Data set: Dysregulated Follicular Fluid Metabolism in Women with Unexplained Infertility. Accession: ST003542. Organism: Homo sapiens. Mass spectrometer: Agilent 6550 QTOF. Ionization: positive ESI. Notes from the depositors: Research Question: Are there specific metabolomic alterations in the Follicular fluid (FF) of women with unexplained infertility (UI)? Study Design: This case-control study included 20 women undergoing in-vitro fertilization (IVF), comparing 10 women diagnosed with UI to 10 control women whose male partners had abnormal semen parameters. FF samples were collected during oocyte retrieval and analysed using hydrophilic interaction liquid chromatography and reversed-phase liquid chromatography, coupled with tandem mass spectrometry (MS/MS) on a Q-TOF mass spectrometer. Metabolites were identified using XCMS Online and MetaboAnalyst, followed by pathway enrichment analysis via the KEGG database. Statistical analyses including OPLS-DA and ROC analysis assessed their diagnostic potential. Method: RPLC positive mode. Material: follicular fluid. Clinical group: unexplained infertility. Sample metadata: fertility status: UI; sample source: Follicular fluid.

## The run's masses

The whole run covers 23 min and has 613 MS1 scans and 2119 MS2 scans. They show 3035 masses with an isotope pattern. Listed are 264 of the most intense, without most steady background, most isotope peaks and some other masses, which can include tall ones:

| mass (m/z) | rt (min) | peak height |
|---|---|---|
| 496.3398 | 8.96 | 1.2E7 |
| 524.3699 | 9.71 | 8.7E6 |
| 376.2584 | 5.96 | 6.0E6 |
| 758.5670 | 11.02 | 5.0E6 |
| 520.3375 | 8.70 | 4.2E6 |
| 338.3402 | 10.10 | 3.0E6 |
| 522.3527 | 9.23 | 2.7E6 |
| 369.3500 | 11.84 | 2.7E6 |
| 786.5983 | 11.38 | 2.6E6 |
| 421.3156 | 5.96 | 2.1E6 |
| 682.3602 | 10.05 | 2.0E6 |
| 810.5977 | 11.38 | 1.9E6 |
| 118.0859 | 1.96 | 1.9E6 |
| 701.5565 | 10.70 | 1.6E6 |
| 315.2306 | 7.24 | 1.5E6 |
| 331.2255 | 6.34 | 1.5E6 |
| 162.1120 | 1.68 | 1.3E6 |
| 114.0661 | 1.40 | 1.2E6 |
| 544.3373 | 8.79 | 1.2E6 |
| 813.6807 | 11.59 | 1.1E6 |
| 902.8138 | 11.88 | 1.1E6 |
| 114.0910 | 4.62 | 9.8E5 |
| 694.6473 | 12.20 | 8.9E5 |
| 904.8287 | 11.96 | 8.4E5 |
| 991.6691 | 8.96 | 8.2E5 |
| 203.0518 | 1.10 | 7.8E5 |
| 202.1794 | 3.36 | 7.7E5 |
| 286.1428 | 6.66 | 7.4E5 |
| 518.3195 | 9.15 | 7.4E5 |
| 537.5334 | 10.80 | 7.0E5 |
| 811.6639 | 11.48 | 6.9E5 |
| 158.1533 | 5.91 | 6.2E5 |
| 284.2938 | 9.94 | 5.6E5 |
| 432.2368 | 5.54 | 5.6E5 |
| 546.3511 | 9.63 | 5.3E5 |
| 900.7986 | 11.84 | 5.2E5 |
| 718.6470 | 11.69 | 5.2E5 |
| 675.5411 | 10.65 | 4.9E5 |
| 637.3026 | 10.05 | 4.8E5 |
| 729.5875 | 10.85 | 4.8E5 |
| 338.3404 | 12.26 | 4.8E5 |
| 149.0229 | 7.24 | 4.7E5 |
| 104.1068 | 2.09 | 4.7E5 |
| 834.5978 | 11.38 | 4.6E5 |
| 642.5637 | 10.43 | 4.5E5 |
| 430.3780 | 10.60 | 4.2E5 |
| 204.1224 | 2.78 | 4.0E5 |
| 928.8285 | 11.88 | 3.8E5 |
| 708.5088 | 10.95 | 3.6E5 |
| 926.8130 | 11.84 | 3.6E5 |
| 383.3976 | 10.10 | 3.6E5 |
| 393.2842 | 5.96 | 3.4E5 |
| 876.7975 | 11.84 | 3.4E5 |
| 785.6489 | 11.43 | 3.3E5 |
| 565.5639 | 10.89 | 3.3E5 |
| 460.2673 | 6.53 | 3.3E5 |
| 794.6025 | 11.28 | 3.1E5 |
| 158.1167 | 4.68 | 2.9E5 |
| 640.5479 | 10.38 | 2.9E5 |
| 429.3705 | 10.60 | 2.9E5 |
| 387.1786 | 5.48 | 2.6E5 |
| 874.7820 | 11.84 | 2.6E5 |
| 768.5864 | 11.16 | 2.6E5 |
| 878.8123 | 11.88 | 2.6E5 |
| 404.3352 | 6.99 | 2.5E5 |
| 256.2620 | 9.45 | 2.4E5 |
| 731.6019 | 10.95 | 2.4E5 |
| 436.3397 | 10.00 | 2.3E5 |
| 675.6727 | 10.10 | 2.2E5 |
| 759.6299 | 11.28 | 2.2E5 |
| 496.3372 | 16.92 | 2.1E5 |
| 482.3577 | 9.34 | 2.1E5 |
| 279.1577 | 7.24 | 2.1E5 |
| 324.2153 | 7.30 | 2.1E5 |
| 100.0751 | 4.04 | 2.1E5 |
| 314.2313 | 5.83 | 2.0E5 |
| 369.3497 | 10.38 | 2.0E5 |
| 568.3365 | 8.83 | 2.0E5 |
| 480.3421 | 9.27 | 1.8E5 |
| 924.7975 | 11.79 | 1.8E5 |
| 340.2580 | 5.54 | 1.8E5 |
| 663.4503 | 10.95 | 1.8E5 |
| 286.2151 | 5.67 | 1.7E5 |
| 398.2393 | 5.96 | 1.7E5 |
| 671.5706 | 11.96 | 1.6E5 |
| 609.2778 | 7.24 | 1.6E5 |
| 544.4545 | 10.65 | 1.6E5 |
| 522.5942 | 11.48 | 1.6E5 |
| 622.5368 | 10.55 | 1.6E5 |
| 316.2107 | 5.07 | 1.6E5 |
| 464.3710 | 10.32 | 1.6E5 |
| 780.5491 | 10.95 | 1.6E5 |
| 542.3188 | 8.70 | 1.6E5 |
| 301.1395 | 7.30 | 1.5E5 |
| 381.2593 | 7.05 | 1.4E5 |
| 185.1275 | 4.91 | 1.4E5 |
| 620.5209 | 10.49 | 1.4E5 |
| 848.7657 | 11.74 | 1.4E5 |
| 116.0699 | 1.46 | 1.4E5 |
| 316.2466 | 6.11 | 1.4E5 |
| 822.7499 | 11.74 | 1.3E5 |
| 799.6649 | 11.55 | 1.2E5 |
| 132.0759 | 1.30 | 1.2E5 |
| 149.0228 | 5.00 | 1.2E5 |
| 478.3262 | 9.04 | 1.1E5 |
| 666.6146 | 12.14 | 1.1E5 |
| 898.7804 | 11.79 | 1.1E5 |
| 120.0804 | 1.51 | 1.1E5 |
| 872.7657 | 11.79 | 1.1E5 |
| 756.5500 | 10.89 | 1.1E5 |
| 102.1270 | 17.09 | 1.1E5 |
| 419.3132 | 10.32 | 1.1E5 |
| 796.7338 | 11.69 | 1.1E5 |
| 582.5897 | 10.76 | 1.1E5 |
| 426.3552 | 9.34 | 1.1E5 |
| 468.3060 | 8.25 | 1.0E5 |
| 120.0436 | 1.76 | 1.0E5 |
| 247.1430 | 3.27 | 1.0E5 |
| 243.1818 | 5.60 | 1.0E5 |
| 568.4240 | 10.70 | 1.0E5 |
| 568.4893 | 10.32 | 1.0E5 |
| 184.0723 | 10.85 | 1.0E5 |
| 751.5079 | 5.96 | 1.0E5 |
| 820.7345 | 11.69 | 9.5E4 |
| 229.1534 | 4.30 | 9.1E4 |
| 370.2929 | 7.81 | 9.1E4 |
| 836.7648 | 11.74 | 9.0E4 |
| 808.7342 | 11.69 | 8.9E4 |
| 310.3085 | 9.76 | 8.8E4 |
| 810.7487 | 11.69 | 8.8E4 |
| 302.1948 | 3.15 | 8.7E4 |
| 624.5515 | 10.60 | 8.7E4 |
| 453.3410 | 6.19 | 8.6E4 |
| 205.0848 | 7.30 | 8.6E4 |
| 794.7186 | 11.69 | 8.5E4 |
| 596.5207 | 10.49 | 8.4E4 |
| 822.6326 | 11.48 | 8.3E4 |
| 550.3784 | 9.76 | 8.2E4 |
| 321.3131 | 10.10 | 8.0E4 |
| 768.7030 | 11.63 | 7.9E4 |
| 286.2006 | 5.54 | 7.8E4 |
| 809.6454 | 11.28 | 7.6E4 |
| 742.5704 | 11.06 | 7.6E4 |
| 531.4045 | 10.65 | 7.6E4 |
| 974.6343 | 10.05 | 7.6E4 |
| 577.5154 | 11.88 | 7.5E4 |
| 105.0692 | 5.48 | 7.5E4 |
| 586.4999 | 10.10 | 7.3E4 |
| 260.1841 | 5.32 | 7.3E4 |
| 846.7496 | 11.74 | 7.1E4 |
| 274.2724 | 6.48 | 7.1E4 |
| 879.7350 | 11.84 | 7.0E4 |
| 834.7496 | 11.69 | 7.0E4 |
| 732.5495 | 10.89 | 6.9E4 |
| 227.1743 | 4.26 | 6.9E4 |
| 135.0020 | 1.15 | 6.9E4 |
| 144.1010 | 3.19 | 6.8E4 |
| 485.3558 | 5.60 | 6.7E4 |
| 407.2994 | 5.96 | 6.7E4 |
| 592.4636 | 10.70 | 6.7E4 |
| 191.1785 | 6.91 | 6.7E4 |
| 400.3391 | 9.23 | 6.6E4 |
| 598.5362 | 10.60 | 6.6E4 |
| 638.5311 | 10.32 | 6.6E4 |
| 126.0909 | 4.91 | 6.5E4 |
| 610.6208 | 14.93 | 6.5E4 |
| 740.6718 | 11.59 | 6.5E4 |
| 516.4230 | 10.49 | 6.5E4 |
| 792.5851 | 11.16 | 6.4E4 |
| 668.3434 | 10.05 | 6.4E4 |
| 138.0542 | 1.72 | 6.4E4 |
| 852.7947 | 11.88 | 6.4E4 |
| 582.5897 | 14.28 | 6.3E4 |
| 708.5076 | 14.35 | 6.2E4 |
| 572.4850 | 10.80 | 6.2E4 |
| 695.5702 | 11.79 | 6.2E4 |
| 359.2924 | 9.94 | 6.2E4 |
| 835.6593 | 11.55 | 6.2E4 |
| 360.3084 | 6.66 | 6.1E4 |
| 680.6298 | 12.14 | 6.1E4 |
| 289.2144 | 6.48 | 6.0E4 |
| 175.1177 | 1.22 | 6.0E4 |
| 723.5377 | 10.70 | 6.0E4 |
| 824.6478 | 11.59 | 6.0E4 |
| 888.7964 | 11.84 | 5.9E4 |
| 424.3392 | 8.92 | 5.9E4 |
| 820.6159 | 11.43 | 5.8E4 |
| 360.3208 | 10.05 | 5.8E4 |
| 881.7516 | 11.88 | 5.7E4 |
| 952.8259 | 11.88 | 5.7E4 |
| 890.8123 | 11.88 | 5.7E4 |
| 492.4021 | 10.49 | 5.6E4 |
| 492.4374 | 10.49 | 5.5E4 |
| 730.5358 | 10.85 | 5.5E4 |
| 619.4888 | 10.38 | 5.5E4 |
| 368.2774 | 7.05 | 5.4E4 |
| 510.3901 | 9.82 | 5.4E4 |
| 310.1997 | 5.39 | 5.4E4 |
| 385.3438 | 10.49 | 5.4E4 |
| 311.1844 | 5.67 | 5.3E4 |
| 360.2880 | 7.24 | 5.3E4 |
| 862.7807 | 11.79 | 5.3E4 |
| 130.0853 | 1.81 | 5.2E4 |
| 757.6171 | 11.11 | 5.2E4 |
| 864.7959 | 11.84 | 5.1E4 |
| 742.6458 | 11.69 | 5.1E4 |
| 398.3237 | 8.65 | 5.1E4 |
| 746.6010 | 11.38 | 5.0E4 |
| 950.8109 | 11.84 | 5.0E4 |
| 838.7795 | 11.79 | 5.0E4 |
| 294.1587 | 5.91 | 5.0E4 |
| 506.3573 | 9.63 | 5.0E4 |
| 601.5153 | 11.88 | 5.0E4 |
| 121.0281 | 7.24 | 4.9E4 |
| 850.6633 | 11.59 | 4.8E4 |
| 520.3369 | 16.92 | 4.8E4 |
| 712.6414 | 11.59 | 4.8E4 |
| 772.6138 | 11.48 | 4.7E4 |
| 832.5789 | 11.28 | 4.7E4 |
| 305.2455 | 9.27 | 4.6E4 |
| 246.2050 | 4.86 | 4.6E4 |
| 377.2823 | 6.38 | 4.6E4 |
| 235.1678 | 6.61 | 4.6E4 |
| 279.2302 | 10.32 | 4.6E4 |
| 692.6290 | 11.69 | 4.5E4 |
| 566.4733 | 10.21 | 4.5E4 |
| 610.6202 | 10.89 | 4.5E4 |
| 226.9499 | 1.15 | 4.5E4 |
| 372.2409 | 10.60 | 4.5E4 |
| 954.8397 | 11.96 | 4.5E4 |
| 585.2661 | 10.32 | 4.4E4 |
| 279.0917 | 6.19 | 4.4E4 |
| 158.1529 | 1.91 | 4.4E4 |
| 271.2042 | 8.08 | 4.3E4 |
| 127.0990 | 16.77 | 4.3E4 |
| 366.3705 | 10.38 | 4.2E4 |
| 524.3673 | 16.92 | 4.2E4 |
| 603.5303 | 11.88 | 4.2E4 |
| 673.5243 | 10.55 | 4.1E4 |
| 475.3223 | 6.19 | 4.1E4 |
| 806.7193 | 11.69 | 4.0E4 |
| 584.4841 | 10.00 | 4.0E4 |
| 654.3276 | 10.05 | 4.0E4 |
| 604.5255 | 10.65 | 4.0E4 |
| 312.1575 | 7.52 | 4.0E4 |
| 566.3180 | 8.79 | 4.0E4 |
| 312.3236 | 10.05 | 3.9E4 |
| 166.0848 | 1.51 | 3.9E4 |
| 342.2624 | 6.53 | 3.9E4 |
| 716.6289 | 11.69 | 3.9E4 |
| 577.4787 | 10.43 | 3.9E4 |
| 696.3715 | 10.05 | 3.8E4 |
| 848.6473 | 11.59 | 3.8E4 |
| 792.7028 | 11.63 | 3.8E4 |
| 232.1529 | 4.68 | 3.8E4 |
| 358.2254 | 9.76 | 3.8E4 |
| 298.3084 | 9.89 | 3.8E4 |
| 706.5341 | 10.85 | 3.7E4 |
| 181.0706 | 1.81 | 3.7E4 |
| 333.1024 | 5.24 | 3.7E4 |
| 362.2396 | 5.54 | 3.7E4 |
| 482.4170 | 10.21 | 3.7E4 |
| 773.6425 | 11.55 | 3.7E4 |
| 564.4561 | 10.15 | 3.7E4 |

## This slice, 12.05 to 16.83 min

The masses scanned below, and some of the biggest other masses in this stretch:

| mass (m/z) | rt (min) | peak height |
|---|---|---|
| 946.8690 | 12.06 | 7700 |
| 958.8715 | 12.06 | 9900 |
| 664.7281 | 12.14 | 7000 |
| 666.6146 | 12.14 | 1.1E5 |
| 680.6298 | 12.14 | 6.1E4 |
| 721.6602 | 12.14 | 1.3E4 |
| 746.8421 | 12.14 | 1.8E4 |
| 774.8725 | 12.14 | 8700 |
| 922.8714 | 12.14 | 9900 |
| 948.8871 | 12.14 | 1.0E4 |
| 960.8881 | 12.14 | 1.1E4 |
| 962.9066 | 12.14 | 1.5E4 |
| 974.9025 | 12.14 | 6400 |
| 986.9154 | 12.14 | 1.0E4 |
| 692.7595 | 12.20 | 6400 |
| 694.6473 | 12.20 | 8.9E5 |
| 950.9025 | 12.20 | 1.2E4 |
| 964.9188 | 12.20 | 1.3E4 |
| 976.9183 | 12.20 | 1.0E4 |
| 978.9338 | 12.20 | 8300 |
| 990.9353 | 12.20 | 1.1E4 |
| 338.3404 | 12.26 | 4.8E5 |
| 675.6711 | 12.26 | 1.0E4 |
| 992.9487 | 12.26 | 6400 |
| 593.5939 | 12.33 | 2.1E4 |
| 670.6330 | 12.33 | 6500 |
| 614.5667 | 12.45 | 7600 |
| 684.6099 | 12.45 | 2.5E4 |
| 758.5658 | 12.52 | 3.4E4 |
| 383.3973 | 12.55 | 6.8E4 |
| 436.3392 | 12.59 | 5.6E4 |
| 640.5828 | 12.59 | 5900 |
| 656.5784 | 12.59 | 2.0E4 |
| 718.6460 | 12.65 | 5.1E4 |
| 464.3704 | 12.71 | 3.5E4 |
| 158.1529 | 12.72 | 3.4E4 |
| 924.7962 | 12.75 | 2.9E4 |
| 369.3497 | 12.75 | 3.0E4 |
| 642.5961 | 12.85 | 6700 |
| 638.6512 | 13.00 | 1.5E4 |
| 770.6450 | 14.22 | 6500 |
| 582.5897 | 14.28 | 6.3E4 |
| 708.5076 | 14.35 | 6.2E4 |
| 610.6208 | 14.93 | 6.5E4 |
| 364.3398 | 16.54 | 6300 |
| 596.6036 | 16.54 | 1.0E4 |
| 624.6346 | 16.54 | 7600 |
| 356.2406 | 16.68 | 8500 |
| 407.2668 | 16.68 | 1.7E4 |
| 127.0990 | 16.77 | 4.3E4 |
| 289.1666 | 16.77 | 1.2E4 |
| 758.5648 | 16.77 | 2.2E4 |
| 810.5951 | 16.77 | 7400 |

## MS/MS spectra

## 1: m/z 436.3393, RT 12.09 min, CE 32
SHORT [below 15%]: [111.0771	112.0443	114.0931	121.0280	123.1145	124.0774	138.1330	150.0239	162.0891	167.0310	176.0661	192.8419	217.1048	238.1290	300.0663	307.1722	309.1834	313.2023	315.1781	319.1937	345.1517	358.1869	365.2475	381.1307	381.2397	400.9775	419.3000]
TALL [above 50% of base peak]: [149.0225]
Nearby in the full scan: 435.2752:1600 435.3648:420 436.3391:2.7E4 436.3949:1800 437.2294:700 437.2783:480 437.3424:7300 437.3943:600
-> Best ion formula, uncertain: C26H46NO4+. Likely class: Benzene and substituted derivatives.
Peaks: 121.0280 = C7H5O2+ | 149.0225 = C8H5O3+
Candidates for C26H42O4 [M+NH4]+, with the chance of each: 0.09 Dinonyl phthalate, CCCCCCCCCOC(=O)c1ccccc1C(=O)OCCCCCCCCC | 0.04 Octyl decyl phthalate, CCCCCCCCCCOC(=O)c1ccccc1C(=O)OCCCCCCCC | 0.87 something else

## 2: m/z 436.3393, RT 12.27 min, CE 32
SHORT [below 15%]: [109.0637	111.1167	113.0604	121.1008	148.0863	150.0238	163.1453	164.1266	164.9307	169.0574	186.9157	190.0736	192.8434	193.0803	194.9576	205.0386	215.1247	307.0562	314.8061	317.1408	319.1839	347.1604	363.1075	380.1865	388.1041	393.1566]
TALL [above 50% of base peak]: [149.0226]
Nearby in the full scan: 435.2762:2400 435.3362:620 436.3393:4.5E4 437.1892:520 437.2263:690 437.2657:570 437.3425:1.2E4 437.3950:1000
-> Best ion formula, uncertain: C26H46NO4+.
Peaks: 111.1167 = C8H15+ | 149.0226 = C8H5O3+

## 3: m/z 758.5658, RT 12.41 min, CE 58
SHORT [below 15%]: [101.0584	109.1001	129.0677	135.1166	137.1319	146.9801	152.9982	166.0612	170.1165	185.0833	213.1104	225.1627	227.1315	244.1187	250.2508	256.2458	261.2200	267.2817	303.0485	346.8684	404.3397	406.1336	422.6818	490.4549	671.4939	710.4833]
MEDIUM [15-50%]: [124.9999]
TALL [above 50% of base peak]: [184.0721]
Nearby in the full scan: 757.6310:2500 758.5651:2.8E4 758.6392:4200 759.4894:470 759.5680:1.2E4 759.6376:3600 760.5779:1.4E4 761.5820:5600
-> Ion C42H81NO8P+, likely [M+H]+ of C42H80NO8P; structure open.
Peaks: 124.9999 = C2H6O4P+ | 135.1166 = C10H15+ | 137.1319 = C10H17+ | 184.0721 = C5H15NO4P+

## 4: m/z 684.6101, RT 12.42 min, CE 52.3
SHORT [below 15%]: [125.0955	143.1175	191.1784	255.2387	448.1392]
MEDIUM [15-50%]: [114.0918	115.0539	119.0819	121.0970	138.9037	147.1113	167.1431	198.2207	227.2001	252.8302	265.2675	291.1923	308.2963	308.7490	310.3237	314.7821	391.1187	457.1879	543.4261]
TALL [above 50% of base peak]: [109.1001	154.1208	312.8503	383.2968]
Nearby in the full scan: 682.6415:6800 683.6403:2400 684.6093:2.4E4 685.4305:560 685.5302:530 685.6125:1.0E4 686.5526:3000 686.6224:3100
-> Fragments with one fitting formula: 147.1113 C6H15N2O2+, 143.1175 C7H15N2O+, 125.0955 C8H13O+, 121.0970 C4H13N2O2+, 115.0539 C9H7+, 109.1001 C8H13+.

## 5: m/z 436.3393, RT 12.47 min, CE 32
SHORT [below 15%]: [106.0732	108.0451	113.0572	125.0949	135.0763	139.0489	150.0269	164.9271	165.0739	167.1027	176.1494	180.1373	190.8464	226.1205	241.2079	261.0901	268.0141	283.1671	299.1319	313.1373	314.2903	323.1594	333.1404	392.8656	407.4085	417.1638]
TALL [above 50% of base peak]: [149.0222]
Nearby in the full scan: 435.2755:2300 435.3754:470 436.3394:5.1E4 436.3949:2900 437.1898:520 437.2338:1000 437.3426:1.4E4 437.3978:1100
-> Best ion formula, uncertain: C26H46NO4+.
Peaks: 125.0949 = C8H13O+ | 149.0222 = C8H5O3+ | 226.1205 = C15H16NO+

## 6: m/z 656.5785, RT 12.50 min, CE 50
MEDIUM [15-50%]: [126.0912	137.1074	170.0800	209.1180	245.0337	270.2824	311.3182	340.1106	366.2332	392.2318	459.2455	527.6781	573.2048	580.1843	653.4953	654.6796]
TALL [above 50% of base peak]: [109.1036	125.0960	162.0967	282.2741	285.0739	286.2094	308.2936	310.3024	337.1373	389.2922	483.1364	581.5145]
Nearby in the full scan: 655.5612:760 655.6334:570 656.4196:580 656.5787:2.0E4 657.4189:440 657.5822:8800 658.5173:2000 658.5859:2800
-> Best ion formula, uncertain: C39H78NO6+. Much of the strong signal is not assigned to this ion.

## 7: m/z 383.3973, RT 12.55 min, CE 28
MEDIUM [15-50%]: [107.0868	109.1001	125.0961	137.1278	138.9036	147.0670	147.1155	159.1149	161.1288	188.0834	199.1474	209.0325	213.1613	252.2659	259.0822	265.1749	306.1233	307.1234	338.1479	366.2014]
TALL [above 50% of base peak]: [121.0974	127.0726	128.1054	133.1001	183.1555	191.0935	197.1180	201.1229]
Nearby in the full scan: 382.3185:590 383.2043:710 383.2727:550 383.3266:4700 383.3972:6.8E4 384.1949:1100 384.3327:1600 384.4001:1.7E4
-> Fragments with one fitting formula: 147.1155 C11H15+, 133.1001 C10H13+, 109.1001 C8H13+.

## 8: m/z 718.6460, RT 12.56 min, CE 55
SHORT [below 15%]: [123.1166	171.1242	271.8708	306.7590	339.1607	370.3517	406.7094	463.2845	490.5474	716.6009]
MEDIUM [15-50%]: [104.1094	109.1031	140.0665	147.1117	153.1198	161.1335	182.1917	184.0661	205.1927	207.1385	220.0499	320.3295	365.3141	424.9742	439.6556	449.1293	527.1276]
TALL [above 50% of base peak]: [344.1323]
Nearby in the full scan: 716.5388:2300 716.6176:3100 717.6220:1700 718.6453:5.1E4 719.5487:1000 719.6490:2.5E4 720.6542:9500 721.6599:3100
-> Best ion formula, uncertain: C49H84NO2+. Much of the strong signal is not assigned to this ion.

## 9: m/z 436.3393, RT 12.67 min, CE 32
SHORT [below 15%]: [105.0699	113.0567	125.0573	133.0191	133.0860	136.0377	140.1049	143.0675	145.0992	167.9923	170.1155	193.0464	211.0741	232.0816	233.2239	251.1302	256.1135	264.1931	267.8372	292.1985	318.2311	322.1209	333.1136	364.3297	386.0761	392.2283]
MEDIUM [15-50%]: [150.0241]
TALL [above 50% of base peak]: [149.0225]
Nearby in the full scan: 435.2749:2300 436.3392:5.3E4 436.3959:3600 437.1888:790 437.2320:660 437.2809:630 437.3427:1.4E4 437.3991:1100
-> Best ion formula, uncertain: C26H46NO4+. Likely class: Benzene and substituted derivatives.
Peaks: 105.0699 = C8H9+ | 149.0225 = C8H5O3+

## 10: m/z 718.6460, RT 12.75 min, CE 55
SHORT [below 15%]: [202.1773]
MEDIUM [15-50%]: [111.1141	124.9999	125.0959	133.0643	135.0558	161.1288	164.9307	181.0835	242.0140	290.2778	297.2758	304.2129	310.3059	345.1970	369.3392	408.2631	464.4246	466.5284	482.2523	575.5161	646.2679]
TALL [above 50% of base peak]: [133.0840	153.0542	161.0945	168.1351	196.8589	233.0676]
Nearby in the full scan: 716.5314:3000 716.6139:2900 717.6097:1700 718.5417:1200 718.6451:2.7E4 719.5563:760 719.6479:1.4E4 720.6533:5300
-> Fragments with one fitting formula: 153.0542 C8H9O3+, 125.0959 C8H13O+.

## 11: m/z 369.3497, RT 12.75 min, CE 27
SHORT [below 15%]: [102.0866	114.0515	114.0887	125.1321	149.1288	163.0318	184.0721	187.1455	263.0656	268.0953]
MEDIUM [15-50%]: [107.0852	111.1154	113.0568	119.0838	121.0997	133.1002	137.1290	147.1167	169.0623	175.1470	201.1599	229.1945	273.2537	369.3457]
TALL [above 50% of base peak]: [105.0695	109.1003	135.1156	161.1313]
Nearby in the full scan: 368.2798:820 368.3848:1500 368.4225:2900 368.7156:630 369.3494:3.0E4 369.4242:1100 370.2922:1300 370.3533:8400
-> Best ion formula, uncertain: C27H45+.
Peaks: 105.0695 = C8H9+ | 107.0852 = C8H11+ | 109.1003 = C8H13+ | 111.1154 = C8H15+ | 119.0838 = C9H11+ | 121.0997 = C9H13+ | 125.1321 = C9H17+ | 133.1002 = C10H13+ | 135.1156 = C10H15+ | 147.1167 = C11H15+ | 161.1313 = C12H17+ | 175.1470 = C13H19+ | 229.1945 = C17H25+ | 369.3457 = precursor

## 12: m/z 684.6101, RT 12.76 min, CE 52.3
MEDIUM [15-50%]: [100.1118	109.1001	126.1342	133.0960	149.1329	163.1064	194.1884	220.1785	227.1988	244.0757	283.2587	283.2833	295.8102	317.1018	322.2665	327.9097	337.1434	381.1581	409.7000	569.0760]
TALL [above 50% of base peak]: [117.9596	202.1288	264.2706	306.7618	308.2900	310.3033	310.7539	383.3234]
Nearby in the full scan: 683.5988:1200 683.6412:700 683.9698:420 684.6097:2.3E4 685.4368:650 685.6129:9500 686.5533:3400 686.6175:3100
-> Fragments with one fitting formula: 163.1064 C6H15N2O3+, 133.0960 C5H13N2O2+, 109.1001 C8H13+, 100.1118 C6H14N+.

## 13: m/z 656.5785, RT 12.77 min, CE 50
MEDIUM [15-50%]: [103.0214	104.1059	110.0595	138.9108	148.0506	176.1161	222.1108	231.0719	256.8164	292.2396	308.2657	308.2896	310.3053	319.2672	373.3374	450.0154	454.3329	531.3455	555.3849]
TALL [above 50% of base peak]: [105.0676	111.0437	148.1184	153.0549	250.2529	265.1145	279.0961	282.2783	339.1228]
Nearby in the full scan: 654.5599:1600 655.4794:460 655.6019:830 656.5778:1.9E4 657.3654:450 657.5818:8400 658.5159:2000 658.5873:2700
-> Fragments with one fitting formula: 111.0437 C6H7O2+, 110.0595 C6H8NO+, 104.1059 C5H14NO+.

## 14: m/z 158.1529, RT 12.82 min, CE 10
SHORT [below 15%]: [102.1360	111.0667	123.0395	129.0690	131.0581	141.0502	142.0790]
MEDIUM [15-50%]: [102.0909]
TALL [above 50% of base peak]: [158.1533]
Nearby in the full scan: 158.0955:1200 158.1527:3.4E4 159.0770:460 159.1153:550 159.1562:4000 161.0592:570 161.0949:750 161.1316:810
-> Ion C9H20NO+, likely [M+H]+ of C9H19NO; structure open.
Peaks: 102.0909 = C5H12NO+ | 158.1533 = precursor

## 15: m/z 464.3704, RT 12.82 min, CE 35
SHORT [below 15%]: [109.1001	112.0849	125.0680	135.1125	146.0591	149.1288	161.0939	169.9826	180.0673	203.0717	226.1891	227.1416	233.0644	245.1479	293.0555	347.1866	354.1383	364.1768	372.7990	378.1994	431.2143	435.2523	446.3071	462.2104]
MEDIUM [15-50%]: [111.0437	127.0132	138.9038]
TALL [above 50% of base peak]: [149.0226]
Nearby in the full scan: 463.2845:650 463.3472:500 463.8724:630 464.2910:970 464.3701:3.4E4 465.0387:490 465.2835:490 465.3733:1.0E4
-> Best ion formula, uncertain: C28H50NO4+. Much of the strong signal is not assigned to this ion.

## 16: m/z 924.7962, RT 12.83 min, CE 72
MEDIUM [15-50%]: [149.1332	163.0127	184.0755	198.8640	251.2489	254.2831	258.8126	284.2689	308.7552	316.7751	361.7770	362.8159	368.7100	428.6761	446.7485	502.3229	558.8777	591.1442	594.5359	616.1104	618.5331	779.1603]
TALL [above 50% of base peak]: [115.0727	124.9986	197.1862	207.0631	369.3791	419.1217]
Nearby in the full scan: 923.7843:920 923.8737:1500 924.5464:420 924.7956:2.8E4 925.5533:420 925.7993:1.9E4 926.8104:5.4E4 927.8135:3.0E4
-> Best ion formula, uncertain: C59H106NO6+. Much of the strong signal is not assigned to this ion.

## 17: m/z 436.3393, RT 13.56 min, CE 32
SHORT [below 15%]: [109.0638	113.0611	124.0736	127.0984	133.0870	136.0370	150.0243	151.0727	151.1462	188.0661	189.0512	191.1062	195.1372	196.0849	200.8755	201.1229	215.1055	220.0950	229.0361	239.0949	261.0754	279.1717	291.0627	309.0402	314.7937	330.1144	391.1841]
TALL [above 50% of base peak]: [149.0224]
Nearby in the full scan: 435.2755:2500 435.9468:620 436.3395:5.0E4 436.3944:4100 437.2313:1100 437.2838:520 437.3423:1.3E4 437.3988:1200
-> Best ion formula, uncertain: C26H46NO4+. Likely class: Benzene and substituted derivatives.
Peaks: 149.0224 = C8H5O3+ | 191.1062 = C12H15O2+ | 215.1055 = C14H15O2+

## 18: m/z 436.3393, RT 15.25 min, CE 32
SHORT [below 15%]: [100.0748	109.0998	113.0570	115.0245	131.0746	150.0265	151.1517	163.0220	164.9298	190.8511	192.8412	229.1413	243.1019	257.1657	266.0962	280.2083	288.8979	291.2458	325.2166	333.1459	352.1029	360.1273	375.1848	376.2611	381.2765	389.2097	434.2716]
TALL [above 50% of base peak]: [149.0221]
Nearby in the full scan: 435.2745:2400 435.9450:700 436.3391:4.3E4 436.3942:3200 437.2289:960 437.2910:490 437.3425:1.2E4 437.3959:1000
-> Best ion formula, uncertain: C26H46NO4+.
Peaks: 149.0221 = C8H5O3+

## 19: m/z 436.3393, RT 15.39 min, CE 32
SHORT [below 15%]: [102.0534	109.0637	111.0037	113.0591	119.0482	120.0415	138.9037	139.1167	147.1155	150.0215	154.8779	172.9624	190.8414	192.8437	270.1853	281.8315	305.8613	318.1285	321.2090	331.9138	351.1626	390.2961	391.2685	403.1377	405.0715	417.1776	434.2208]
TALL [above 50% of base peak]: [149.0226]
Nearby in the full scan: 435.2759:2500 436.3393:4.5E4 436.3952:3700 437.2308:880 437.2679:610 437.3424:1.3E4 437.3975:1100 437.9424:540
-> Best ion formula, uncertain: C26H46NO4+.
Peaks: 113.0591 = C6H9O2+ | 147.1155 = C11H15+ | 149.0226 = C8H5O3+

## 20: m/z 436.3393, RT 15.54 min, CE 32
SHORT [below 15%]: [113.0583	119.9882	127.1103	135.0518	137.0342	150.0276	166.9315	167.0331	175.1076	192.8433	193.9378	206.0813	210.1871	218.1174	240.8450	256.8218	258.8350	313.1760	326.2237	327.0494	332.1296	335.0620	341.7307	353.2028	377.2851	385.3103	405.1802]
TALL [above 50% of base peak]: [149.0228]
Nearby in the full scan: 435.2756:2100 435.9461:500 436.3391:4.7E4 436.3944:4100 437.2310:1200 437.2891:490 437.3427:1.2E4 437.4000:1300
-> Best ion formula, uncertain: C26H46NO4+. This scan alone may not settle the call.
Peaks: 127.1103 = C8H15O+ | 149.0228 = C8H5O3+ | 167.0331 = C8H7O4+

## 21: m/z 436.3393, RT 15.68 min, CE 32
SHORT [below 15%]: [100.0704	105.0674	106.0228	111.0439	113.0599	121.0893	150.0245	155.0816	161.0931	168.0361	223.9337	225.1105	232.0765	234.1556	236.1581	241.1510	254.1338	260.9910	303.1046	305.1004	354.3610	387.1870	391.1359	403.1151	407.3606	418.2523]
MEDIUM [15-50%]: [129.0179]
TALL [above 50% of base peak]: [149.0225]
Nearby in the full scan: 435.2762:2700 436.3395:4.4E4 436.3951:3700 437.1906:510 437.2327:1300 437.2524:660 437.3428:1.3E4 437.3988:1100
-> Best ion formula, uncertain: C26H46NO4+.
Peaks: 113.0599 = C6H9O2+ | 129.0179 = C5H5O4+ | 149.0225 = C8H5O3+ | 225.1105 = C12H17O4+

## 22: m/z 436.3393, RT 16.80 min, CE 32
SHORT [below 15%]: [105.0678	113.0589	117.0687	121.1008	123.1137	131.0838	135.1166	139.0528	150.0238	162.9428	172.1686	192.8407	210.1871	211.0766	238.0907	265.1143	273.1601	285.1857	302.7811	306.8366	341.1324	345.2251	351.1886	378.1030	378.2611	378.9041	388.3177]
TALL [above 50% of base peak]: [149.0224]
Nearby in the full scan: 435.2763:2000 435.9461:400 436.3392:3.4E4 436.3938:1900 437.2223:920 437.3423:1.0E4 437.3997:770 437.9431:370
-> Best ion formula, uncertain: C26H46NO4+.
Peaks: 113.0589 = C6H9O2+ | 117.0687 = C9H9+ | 121.1008 = C9H13+ | 131.0838 = C10H11+ | 135.1166 = C10H15+ | 139.0528 = C11H7+ | 149.0224 = C8H5O3+ | 172.1686 = C10H22NO+ | 388.3177 = C25H42NO2+

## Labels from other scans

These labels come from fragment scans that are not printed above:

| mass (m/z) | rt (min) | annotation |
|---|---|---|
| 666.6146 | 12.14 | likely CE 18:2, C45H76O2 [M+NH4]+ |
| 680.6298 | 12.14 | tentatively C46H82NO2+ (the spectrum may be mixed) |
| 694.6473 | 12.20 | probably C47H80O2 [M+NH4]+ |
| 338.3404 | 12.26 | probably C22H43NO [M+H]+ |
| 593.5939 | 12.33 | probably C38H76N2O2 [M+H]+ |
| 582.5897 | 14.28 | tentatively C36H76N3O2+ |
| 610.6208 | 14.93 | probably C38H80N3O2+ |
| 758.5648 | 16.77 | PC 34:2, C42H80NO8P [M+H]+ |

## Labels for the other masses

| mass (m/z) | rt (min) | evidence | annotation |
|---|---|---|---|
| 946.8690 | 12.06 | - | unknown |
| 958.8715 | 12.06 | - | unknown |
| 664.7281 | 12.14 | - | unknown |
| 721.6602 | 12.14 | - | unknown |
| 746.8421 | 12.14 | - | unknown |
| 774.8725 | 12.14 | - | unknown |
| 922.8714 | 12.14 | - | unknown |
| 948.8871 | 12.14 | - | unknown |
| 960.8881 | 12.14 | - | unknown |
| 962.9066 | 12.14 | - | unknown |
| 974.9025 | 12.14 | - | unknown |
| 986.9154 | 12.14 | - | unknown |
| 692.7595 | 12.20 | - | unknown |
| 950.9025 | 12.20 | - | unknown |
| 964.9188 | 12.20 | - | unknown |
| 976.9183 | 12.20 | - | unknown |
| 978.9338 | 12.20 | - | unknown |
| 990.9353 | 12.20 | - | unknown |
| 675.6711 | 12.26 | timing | probably [2M+H]+ of the molecule that gives 338.3404 (C22H43NO) |
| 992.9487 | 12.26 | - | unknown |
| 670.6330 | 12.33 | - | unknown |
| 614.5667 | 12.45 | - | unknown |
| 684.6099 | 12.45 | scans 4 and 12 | unknown |
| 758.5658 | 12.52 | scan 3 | probably C42H80NO8P [M+H]+ |
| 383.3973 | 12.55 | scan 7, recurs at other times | unknown (perhaps background, or a peak's tail) |
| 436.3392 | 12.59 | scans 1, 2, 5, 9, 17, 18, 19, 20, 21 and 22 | tentatively C26H46NO4+ |
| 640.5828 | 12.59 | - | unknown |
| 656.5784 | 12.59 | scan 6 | tentatively C39H78NO6+ (the spectrum may be mixed) |
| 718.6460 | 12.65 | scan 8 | tentatively C49H84NO2+ (the spectrum may be mixed) |
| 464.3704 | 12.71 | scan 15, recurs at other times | tentatively C28H50NO4+ (the spectrum may be mixed) (perhaps background, or a peak's tail) |
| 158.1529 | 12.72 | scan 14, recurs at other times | probably C9H19NO [M+H]+ (perhaps background, or a peak's tail) |
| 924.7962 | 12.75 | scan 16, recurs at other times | tentatively C59H106NO6+ (the spectrum may be mixed) (perhaps background, or a peak's tail) |
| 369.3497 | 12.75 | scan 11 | tentatively C27H45+ |
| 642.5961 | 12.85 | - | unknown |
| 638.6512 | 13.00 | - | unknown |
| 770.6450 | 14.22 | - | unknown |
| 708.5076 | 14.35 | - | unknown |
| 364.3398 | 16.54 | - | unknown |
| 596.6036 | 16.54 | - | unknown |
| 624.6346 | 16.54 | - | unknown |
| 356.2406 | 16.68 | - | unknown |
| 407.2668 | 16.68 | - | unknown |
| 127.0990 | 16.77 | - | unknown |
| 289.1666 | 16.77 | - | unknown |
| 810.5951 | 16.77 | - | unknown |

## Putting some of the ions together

- At 12.26 min, 2 masses probably come from one molecule, C22H43NO: 338.3404 [M+H]+ and 675.6711 [2M+H]+.